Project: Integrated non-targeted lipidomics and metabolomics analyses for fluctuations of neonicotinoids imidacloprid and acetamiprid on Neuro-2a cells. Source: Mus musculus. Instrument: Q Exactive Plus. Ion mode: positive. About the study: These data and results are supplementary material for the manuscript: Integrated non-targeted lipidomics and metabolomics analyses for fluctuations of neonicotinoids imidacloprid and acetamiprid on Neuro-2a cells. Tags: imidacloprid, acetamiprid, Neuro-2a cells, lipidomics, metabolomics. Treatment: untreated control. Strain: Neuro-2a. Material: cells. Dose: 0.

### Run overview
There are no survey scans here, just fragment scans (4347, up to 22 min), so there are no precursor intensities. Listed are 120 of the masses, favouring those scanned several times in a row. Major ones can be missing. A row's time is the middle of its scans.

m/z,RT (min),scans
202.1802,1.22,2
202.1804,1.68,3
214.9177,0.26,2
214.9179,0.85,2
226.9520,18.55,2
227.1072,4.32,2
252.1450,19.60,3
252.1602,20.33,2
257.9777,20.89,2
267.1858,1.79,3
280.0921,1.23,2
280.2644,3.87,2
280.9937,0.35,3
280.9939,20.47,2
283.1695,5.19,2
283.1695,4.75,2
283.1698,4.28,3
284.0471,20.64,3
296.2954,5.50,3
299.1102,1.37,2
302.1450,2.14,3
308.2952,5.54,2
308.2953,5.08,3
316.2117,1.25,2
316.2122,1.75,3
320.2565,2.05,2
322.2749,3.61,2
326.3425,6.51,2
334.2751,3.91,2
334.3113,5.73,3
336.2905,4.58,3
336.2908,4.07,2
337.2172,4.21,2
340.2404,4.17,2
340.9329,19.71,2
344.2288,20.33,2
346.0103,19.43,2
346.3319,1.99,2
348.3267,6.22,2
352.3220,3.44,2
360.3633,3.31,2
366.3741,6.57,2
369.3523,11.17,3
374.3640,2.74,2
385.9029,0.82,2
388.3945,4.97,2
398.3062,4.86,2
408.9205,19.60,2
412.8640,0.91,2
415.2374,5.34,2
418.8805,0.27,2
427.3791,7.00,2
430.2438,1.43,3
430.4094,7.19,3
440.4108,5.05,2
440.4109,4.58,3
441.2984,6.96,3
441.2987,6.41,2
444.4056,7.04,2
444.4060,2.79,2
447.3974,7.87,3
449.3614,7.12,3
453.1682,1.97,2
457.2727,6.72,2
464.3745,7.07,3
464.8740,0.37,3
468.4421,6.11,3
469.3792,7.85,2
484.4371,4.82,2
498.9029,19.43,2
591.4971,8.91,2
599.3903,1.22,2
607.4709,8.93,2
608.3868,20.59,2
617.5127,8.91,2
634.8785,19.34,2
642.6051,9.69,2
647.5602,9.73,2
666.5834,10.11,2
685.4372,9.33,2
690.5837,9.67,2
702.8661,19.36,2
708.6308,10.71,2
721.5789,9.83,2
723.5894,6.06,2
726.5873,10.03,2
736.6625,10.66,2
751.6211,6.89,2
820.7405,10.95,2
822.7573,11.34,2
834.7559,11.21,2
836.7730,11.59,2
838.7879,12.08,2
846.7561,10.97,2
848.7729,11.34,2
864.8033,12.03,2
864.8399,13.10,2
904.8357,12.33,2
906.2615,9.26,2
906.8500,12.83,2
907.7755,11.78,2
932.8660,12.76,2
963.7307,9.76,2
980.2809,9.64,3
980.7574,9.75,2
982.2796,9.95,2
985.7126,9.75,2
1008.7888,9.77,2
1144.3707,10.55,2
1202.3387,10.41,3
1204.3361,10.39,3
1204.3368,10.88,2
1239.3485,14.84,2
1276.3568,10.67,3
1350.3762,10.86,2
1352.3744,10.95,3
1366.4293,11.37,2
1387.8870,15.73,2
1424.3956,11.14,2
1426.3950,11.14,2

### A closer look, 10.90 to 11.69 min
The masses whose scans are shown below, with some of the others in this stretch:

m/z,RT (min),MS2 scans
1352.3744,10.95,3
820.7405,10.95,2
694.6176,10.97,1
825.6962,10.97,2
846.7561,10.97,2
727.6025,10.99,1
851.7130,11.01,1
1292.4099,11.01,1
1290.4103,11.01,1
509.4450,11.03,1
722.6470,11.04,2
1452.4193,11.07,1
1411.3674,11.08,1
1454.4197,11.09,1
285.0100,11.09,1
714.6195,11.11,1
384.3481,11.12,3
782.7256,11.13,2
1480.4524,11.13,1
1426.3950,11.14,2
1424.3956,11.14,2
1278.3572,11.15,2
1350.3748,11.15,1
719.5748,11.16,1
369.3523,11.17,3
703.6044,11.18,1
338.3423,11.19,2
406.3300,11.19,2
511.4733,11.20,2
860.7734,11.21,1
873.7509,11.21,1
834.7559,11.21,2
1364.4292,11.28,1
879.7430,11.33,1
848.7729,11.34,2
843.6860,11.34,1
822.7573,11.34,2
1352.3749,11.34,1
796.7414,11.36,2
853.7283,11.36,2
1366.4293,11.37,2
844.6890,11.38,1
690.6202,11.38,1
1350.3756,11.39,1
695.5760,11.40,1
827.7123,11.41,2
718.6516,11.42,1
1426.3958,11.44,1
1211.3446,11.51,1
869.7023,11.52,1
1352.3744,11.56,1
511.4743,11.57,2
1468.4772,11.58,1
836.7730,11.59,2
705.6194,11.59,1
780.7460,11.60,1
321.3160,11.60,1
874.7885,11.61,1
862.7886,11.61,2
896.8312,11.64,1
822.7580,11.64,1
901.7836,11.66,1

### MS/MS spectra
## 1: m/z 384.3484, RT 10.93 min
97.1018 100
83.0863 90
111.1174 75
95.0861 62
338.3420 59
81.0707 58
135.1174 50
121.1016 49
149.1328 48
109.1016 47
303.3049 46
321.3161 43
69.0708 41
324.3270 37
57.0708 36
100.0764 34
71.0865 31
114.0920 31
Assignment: Ion C23H46NO3+, likely [M+H]+ of C23H45NO3; structure open. (p = 0.97).
Annotated peaks: 338.3420 C22H44NO+ (loss of CH2O2) | 324.3270 C21H42NO+ (loss of C2H4O2) | 321.3161 C22H41O+ (loss of CH5NO2) | 303.3049 C22H39+ | 149.1328 C11H17+ | 135.1174 C10H15+ | 121.1016 C9H13+ | 114.0920 C6H12NO+ | 111.1174 C8H15+ | 109.1016 C8H13+ | 100.0764 C5H10NO+ | 97.1018 C7H13+ | 95.0861 C7H11+ | 83.0863 C6H11+ | 81.0707 C6H9+ | 71.0865 C5H11+ | 69.0708 C5H9+ | 57.0708 C4H9+

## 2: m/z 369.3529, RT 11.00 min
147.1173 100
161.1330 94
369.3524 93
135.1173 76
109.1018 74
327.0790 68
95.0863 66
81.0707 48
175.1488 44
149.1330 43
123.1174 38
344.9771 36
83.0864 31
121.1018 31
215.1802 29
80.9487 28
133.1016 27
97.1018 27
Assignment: Ion formula C27H45+; adduct and structure open. Possibly formed in the source. (p = 1.00).
Annotated peaks: 369.3524 C27H45+ (precursor) | 215.1802 C16H23+ (loss of C11H22) | 175.1488 C13H19+ (loss of C14H26) | 161.1330 C12H17+ | 149.1330 C11H17+ | 147.1173 C11H15+ | 135.1173 C10H15+ | 133.1016 C10H13+ | 121.1018 C9H13+ | 109.1018 C8H13+ | 97.1018 C7H13+ | 95.0863 C7H11+ | 83.0864 C6H11+ | 81.0707 C6H9+

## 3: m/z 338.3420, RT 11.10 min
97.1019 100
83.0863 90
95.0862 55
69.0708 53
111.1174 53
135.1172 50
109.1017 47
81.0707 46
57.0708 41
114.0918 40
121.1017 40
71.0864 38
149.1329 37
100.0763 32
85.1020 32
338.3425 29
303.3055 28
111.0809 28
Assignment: Ion formula C22H44NO+; adduct and structure open. (p = 1.00).
Annotated peaks: 338.3425 C22H44NO+ (precursor) | 303.3055 C22H39+ (loss of H2O + NH3) | 149.1329 C11H17+ | 135.1172 C10H15+ | 121.1017 C9H13+ | 114.0918 C6H12NO+ | 111.1174 C8H15+ | 111.0809 C7H11O+ | 109.1017 C8H13+ | 100.0763 C5H10NO+ | 97.1019 C7H13+ | 95.0862 C7H11+ | 85.1020 C6H13+ | 83.0863 C6H11+ | 81.0707 C6H9+ | 71.0864 C5H11+ | 69.0708 C5H9+ | 57.0708 C4H9+

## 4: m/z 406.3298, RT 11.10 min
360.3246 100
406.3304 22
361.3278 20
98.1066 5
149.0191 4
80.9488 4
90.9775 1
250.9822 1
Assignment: Ion formula C23H45NNaO3+; adduct and structure open. This ion alone may not settle the call. (p = 0.97).
Annotated peaks: 406.3304 C23H45NNaO3+ (precursor) | 360.3246 C22H43NNaO+ (loss of CH2O2)

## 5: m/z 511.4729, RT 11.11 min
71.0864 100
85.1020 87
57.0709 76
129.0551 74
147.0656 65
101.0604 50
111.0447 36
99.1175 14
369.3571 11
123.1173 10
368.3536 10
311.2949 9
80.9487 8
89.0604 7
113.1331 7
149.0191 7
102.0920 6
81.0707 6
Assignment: Ion formula C32H63O4+; adduct and structure open. (p = 0.98).
Annotated peaks: 311.2949 C20H39O2+ | 147.0656 C6H11O4+ | 129.0551 C6H9O3+ | 113.1331 C8H17+ | 111.0447 C6H7O2+ | 101.0604 C5H9O2+ | 99.1175 C7H15+ | 85.1020 C6H13+ | 81.0707 C6H9+ | 71.0864 C5H11+ | 57.0709 C4H9+

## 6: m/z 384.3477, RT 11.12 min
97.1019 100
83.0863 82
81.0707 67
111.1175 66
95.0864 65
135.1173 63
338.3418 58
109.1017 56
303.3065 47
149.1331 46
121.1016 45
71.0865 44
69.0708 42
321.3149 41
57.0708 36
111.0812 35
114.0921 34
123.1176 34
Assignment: Ion C23H46NO3+, likely [M+H]+ of C23H45NO3; structure open. (p = 0.96).
Annotated peaks: 303.3065 C22H39+ | 149.1331 C11H17+ | 135.1173 C10H15+ | 121.1016 C9H13+ | 114.0921 C6H12NO+ | 111.1175 C8H15+ | 111.0812 C7H11O+ | 109.1017 C8H13+ | 97.1019 C7H13+ | 95.0864 C7H11+ | 83.0863 C6H11+ | 81.0707 C6H9+ | 71.0865 C5H11+ | 69.0708 C5H9+ | 57.0708 C4H9+

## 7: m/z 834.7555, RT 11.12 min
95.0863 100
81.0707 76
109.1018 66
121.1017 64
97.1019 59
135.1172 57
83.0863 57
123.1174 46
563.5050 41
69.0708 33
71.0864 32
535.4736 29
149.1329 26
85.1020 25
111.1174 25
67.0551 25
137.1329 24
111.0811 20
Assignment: Best ion formula, uncertain: C52H100NO6+.
Annotated peaks: 563.5050 C36H67O4+ | 535.4736 C34H63O4+ | 149.1329 C11H17+ | 137.1329 C10H17+ | 135.1172 C10H15+ | 121.1017 C9H13+ | 111.1174 C8H15+ | 111.0811 C7H11O+ | 109.1018 C8H13+ | 97.1019 C7H13+ | 95.0863 C7H11+ | 85.1020 C6H13+ | 83.0863 C6H11+ | 81.0707 C6H9+ | 71.0864 C5H11+ | 69.0708 C5H9+ | 67.0551 C5H7+

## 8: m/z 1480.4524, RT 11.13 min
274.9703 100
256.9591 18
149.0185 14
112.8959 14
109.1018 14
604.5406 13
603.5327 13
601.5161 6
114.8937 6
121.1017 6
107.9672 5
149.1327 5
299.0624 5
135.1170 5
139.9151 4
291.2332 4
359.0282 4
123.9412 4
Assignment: By mass alone: 149.1327 C11H17+, 121.1017 C9H13+, 109.1018 C8H13+.

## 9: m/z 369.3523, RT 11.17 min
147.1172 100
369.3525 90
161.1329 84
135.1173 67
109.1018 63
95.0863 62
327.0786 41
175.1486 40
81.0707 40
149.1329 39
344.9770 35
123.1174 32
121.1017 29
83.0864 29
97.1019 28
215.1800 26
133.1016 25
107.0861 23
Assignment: Ion formula C27H45+; adduct and structure open. (p = 1.00).
Annotated peaks: 369.3525 C27H45+ (precursor) | 215.1800 C16H23+ (loss of C11H22) | 175.1486 C13H19+ (loss of C14H26) | 161.1329 C12H17+ | 149.1329 C11H17+ | 147.1172 C11H15+ | 135.1173 C10H15+ | 133.1016 C10H13+ | 121.1017 C9H13+ | 109.1018 C8H13+ | 107.0861 C8H11+ | 97.1019 C7H13+ | 95.0863 C7H11+ | 83.0864 C6H11+ | 81.0707 C6H9+

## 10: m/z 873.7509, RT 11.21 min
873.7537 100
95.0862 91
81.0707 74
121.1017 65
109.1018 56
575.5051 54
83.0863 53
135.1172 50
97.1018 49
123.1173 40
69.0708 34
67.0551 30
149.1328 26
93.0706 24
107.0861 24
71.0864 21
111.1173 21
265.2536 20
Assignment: Best ion formula, uncertain: C55H101O7+.
Annotated peaks: 873.7537 C55H101O7+ (precursor) | 575.5051 C37H67O4+ | 265.2536 C18H33O+ | 149.1328 C11H17+ | 135.1172 C10H15+ | 121.1017 C9H13+ | 111.1173 C8H15+ | 109.1018 C8H13+ | 107.0861 C8H11+ | 97.1018 C7H13+ | 95.0862 C7H11+ | 93.0706 C7H9+ | 83.0863 C6H11+ | 81.0707 C6H9+ | 71.0864 C5H11+ | 69.0708 C5H9+ | 67.0551 C5H7+

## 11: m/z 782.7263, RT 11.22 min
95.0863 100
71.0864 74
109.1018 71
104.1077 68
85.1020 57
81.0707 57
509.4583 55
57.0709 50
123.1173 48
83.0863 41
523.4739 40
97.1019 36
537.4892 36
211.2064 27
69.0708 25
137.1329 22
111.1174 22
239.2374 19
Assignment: Ion formula C48H96NO6+; adduct and structure open. (p = 0.99).
Annotated peaks: 537.4892 C34H65O4+ | 523.4739 C33H63O4+ | 509.4583 C32H61O4+ | 239.2374 C16H31O+ | 211.2064 C14H27O+ | 137.1329 C10H17+ | 111.1174 C8H15+ | 109.1018 C8H13+ | 97.1019 C7H13+ | 95.0863 C7H11+ | 85.1020 C6H13+ | 83.0863 C6H11+ | 81.0707 C6H9+ | 71.0864 C5H11+ | 69.0708 C5H9+ | 57.0709 C4H9+

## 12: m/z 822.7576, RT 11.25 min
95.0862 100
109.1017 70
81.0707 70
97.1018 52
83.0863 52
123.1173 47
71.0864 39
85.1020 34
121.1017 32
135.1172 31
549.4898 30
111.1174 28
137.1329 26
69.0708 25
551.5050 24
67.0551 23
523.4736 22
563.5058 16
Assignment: [M+NH4]+ of TG 48:1, C51H96O6 (rule-based lipid annotation).
Annotated peaks: 563.5058 C36H67O4+ | 551.5050 C35H67O4+ | 549.4898 C35H65O4+ | 523.4736 C33H63O4+ | 137.1329 C10H17+ | 135.1172 C10H15+ | 121.1017 C9H13+ | 111.1174 C8H15+ | 109.1017 C8H13+ | 97.1018 C7H13+ | 95.0862 C7H11+ | 85.1020 C6H13+ | 83.0863 C6H11+ | 81.0707 C6H9+ | 71.0864 C5H11+ | 69.0708 C5H9+ | 67.0551 C5H7+

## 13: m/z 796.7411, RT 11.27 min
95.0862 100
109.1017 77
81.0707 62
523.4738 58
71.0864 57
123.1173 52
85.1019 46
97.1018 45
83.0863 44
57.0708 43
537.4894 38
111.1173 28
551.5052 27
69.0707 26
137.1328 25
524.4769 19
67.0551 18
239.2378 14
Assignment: Ion formula C49H98NO6+; adduct and structure open. (p = 0.99).
Annotated peaks: 551.5052 C35H67O4+ | 537.4894 C34H65O4+ | 523.4738 C33H63O4+ | 239.2378 C16H31O+ | 137.1328 C10H17+ | 111.1173 C8H15+ | 109.1017 C8H13+ | 97.1018 C7H13+ | 95.0862 C7H11+ | 85.1019 C6H13+ | 83.0863 C6H11+ | 81.0707 C6H9+ | 71.0864 C5H11+ | 69.0707 C5H9+ | 67.0551 C5H7+ | 57.0708 C4H9+

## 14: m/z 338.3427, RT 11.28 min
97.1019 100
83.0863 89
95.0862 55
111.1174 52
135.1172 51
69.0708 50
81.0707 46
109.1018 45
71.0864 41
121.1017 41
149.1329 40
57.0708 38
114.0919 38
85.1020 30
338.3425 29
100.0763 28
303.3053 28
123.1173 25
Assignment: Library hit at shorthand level: FA 22:1 amide | C22H43NO | [M+H]+.
Annotated peaks: 338.3425 C22H44NO+ (precursor) | 303.3053 C22H39+ (loss of H2O + NH3) | 149.1329 C11H17+ | 135.1172 C10H15+ | 121.1017 C9H13+ | 114.0919 C6H12NO+ | 111.1174 C8H15+ | 109.1018 C8H13+ | 100.0763 C5H10NO+ | 97.1019 C7H13+ | 95.0862 C7H11+ | 85.1020 C6H13+ | 83.0863 C6H11+ | 81.0707 C6H9+ | 71.0864 C5H11+ | 69.0708 C5H9+ | 57.0708 C4H9+

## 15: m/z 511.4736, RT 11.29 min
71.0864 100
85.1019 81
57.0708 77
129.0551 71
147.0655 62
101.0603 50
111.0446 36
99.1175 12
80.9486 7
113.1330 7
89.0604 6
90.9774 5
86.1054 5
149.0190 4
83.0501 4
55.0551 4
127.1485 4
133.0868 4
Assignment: Ion formula C32H63O4+; adduct and structure open. (p = 0.92).
Annotated peaks: 147.0655 C6H11O4+ | 129.0551 C6H9O3+ | 113.1330 C8H17+ | 111.0446 C6H7O2+ | 101.0603 C5H9O2+ | 99.1175 C7H15+ | 85.1019 C6H13+ | 71.0864 C5H11+ | 57.0708 C4H9+

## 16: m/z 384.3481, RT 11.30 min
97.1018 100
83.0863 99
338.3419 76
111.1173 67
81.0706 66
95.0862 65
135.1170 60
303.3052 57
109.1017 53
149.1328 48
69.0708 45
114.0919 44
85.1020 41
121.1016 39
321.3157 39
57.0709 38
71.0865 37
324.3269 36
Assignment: Ion C23H46NO3+, likely [M+H]+ of C23H45NO3; structure open. (p = 0.92).
Candidates for C23H45NO3 [M+H]+, with the chance of each: 0.04 23-amino-23-oxotricosanoic acid, NC(=O)CCCCCCCCCCCCCCCCCCCCCC(=O)O | 0.04 2-amino-8-oxotricosanoic acid, CCCCCCCCCCCCCCCC(=O)CCCCCC(N)C(=O)O | 0.92 none of these
Annotated peaks: 324.3269 C21H42NO+ (loss of C2H4O2) | 321.3157 C22H41O+ (loss of CH5NO2) | 303.3052 C22H39+ | 149.1328 C11H17+ | 135.1170 C10H15+ | 121.1016 C9H13+ | 114.0919 C6H12NO+ | 111.1173 C8H15+ | 109.1017 C8H13+ | 97.1018 C7H13+ | 95.0862 C7H11+ | 85.1020 C6H13+ | 83.0863 C6H11+ | 81.0706 C6H9+ | 71.0865 C5H11+ | 69.0708 C5H9+ | 57.0709 C4H9+

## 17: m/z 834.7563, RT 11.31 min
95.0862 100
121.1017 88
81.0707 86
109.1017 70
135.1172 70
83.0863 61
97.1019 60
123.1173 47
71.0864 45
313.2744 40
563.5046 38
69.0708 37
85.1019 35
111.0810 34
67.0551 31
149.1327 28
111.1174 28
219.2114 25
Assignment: Lipid: TG 49:2 (C52H96O6, [M+NH4]+).
Annotated peaks: 563.5046 C36H67O4+ | 313.2744 C19H37O3+ | 219.2114 C16H27+ | 149.1327 C11H17+ | 135.1172 C10H15+ | 121.1017 C9H13+ | 111.1174 C8H15+ | 111.0810 C7H11O+ | 109.1017 C8H13+ | 97.1019 C7H13+ | 95.0862 C7H11+ | 85.1019 C6H13+ | 83.0863 C6H11+ | 81.0707 C6H9+ | 71.0864 C5H11+ | 69.0708 C5H9+ | 67.0551 C5H7+

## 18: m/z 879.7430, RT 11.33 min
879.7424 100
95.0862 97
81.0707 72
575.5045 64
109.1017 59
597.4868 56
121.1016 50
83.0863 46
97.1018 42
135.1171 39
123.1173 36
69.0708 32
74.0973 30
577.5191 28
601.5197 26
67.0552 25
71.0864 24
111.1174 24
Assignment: Best ion formula, uncertain: C55H100NaO6+.
Annotated peaks: 879.7424 C55H100NaO6+ (precursor) | 597.4868 C37H66NaO4+ | 577.5191 C35H70NaO4+ | 135.1171 C10H15+ | 121.1016 C9H13+ | 111.1174 C8H15+ | 109.1017 C8H13+ | 97.1018 C7H13+ | 95.0862 C7H11+ | 83.0863 C6H11+ | 81.0707 C6H9+ | 71.0864 C5H11+ | 69.0708 C5H9+ | 67.0552 C5H7+

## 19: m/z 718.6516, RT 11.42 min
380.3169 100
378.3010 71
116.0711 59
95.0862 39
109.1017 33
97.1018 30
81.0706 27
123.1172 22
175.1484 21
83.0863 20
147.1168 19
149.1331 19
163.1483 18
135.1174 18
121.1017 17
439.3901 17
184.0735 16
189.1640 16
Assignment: By mass alone: 163.1483 C12H19+, 149.1331 C11H17+, 135.1174 C10H15+, 121.1017 C9H13+, 116.0711 C5H10NO2+, 109.1017 C8H13+, 97.1018 C7H13+, 95.0862 C7H11+, 83.0863 C6H11+, 81.0706 C6H9+.

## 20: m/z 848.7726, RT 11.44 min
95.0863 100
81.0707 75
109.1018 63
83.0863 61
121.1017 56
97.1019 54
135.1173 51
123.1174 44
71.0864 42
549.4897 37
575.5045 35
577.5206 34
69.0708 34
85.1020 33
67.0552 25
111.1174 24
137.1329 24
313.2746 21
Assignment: Level 3: TG 50:2 | C53H98O6 | [M+NH4]+.
Annotated peaks: 577.5206 C37H69O4+ | 575.5045 C37H67O4+ | 549.4897 C35H65O4+ | 313.2746 C19H37O3+ | 137.1329 C10H17+ | 135.1173 C10H15+ | 121.1017 C9H13+ | 111.1174 C8H15+ | 109.1018 C8H13+ | 97.1019 C7H13+ | 95.0863 C7H11+ | 85.1020 C6H13+ | 83.0863 C6H11+ | 81.0707 C6H9+ | 71.0864 C5H11+ | 69.0708 C5H9+ | 67.0552 C5H7+

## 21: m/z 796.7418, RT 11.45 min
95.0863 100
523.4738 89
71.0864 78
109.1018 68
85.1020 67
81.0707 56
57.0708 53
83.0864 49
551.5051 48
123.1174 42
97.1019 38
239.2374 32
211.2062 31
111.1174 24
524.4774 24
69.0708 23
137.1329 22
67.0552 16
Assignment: [M+NH4]+ of TG 46:0, C49H94O6 (rule-based lipid annotation).
Annotated peaks: 551.5051 C35H67O4+ | 523.4738 C33H63O4+ | 239.2374 C16H31O+ | 211.2062 C14H27O+ | 137.1329 C10H17+ | 111.1174 C8H15+ | 109.1018 C8H13+ | 97.1019 C7H13+ | 95.0863 C7H11+ | 85.1020 C6H13+ | 83.0864 C6H11+ | 81.0707 C6H9+ | 71.0864 C5H11+ | 69.0708 C5H9+ | 67.0552 C5H7+ | 57.0708 C4H9+

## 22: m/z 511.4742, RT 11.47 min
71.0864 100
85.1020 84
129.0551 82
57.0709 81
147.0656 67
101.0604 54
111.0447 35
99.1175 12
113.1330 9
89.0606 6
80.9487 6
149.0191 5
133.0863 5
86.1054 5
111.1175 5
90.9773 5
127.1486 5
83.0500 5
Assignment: Ion formula C32H63O4+; adduct and structure open. (p = 0.92).
Annotated peaks: 147.0656 C6H11O4+ | 129.0551 C6H9O3+ | 127.1486 C9H19+ | 113.1330 C8H17+ | 111.1175 C8H15+ | 111.0447 C6H7O2+ | 101.0604 C5H9O2+ | 99.1175 C7H15+ | 85.1020 C6H13+ | 83.0500 C5H7O+ | 71.0864 C5H11+ | 57.0709 C4H9+

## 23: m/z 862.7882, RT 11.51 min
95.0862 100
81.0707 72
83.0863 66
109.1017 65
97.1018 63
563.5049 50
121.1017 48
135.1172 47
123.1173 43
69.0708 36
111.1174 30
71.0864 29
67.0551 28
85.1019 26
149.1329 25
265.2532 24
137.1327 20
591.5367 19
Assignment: triacylglycerol; TG 51:2; C54H100O6; [M+NH4]+.
Annotated peaks: 591.5367 C38H71O4+ | 563.5049 C36H67O4+ | 265.2532 C18H33O+ | 149.1329 C11H17+ | 137.1327 C10H17+ | 135.1172 C10H15+ | 121.1017 C9H13+ | 111.1174 C8H15+ | 109.1017 C8H13+ | 97.1018 C7H13+ | 95.0862 C7H11+ | 85.1019 C6H13+ | 83.0863 C6H11+ | 81.0707 C6H9+ | 71.0864 C5H11+ | 69.0708 C5H9+ | 67.0551 C5H7+

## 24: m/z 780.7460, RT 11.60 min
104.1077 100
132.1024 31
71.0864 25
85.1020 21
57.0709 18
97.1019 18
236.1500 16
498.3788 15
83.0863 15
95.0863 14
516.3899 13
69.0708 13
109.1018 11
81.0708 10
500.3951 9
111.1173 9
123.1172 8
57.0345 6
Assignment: Best ion formula, uncertain: C49H98NO5+. (p = 0.76).
Annotated peaks: 236.1500 C10H22NO5+ | 111.1173 C8H15+ | 109.1018 C8H13+ | 97.1019 C7H13+ | 95.0863 C7H11+ | 85.1020 C6H13+ | 83.0863 C6H11+ | 81.0708 C6H9+ | 71.0864 C5H11+ | 69.0708 C5H9+ | 57.0709 C4H9+ | 57.0345 C3H5O+

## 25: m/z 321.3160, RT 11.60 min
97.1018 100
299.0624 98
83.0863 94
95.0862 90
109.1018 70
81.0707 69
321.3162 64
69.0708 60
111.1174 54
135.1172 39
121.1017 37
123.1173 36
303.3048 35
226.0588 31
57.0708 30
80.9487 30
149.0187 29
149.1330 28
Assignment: Ion formula C22H41O+; adduct and structure open. (p = 0.99).
Annotated peaks: 321.3162 C22H41O+ (precursor) | 303.3048 C22H39+ (loss of H2O) | 149.1330 C11H17+ (loss of C11H24O) | 135.1172 C10H15+ (loss of C12H26O) | 121.1017 C9H13+ | 111.1174 C8H15+ | 109.1018 C8H13+ | 97.1018 C7H13+ | 95.0862 C7H11+ | 83.0863 C6H11+ | 81.0707 C6H9+ | 69.0708 C5H9+ | 57.0708 C4H9+

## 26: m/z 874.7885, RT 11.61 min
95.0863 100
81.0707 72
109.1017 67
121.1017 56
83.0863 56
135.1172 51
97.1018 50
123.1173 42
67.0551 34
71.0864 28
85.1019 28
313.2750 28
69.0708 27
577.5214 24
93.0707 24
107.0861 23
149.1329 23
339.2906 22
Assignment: Level 3: TG 52:3 | C55H100O6 | [M+NH4]+.
Annotated peaks: 577.5214 C37H69O4+ | 339.2906 C21H39O3+ | 313.2750 C19H37O3+ | 149.1329 C11H17+ | 135.1172 C10H15+ | 121.1017 C9H13+ | 109.1017 C8H13+ | 107.0861 C8H11+ | 97.1018 C7H13+ | 95.0863 C7H11+ | 93.0707 C7H9+ | 85.1019 C6H13+ | 83.0863 C6H11+ | 81.0707 C6H9+ | 71.0864 C5H11+ | 69.0708 C5H9+ | 67.0551 C5H7+

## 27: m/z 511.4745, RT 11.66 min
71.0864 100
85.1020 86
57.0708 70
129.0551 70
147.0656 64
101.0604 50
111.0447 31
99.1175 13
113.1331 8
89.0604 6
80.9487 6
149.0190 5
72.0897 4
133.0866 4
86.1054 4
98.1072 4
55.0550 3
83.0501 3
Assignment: Ion formula C32H63O4+; adduct and structure open. (p = 0.98). Class: Fatty Acyls.
Annotated peaks: 147.0656 C6H11O4+ | 129.0551 C6H9O3+ | 113.1331 C8H17+ | 111.0447 C6H7O2+ | 101.0604 C5H9O2+ | 99.1175 C7H15+ | 85.1020 C6H13+ | 71.0864 C5H11+ | 57.0708 C4H9+

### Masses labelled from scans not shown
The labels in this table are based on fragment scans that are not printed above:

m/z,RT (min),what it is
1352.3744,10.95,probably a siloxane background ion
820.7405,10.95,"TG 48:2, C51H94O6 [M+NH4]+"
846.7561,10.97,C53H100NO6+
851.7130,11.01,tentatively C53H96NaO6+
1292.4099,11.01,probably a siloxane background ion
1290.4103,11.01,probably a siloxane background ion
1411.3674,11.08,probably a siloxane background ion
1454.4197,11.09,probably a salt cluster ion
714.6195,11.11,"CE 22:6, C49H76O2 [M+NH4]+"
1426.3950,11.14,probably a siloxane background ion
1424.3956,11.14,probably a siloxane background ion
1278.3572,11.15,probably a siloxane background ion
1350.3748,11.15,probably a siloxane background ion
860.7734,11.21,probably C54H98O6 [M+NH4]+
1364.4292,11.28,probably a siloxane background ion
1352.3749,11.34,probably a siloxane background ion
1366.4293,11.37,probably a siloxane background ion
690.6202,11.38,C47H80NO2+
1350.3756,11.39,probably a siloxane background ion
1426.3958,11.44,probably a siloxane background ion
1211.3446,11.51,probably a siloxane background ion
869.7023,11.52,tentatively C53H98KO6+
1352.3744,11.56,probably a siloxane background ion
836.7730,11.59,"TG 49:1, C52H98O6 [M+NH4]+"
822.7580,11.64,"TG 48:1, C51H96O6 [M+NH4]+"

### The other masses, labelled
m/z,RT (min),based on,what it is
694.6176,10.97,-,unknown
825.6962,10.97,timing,probably [M+Na]+ of the molecule that gives 820.7405 (TG 48:2)
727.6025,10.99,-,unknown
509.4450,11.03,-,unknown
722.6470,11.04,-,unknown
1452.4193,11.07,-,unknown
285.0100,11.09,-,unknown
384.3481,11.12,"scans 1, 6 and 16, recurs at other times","probably C23H45NO3 [M+H]+ (perhaps background, or a peak's tail)"
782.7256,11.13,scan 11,C48H96NO6+
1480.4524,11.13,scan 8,unknown
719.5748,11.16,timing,probably [M+Na]+ of the molecule that gives 714.6195 (CE 22:6)
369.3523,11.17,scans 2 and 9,C27H45+
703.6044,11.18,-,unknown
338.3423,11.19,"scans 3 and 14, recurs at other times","putatively FA 22:1 amide, C22H43NO [M+H]+, usually a lab contaminant (perhaps background, or a peak's tail)"
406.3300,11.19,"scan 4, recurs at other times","probably C23H45NNaO3+ (perhaps background, or a peak's tail)"
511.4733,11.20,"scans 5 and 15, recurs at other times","C32H63O4+ (perhaps background, or a peak's tail)"
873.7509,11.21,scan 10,tentatively C55H101O7+
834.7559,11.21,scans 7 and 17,"TG 49:2, C52H96O6 [M+NH4]+"
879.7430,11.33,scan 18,tentatively C55H100NaO6+
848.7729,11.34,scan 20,"TG 50:2, C53H98O6 [M+NH4]+"
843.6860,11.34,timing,probably [M+K]+ of the molecule that gives 822.7573 (TG 48:1)
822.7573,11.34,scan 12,"TG 48:1, C51H96O6 [M+NH4]+"
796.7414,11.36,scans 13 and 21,"TG 46:0, C49H94O6 [M+NH4]+"
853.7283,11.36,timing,probably [M+Na]+ of the molecule that gives 848.7729 (TG 50:2)
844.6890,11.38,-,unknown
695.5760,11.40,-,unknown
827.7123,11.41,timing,probably [M+Na]+ of the molecule that gives 822.7573 (TG 48:1)
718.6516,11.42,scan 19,unknown
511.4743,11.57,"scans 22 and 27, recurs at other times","C32H63O4+ (perhaps background, or a peak's tail)"
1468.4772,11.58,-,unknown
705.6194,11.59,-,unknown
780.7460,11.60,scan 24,tentatively C49H98NO5+
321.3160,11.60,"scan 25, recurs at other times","C22H41O+ (perhaps background, or a peak's tail)"
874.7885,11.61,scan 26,"TG 52:3, C55H100O6 [M+NH4]+"
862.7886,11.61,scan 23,"TG 51:2, C54H100O6 [M+NH4]+"
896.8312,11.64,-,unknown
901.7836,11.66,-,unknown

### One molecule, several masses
- At 10.95 min, 2 masses probably come from one molecule, TG 48:2 (C51H94O6): 820.7405 [M+NH4]+ and 825.6962 [M+Na]+.
- At 11.11 min, 2 masses probably come from one molecule, CE 22:6 (C49H76O2): 714.6195 [M+NH4]+ and 719.5748 [M+Na]+.
- At 11.34 min, 2 masses probably come from one molecule, TG 50:2 (C53H98O6): 848.7729 [M+NH4]+ and 853.7283 [M+Na]+.
- At 11.34 min, 3 masses probably come from one molecule, TG 48:1 (C51H96O6): 822.7573 [M+NH4]+, 827.7123 [M+Na]+ and 843.6860 [M+K]+.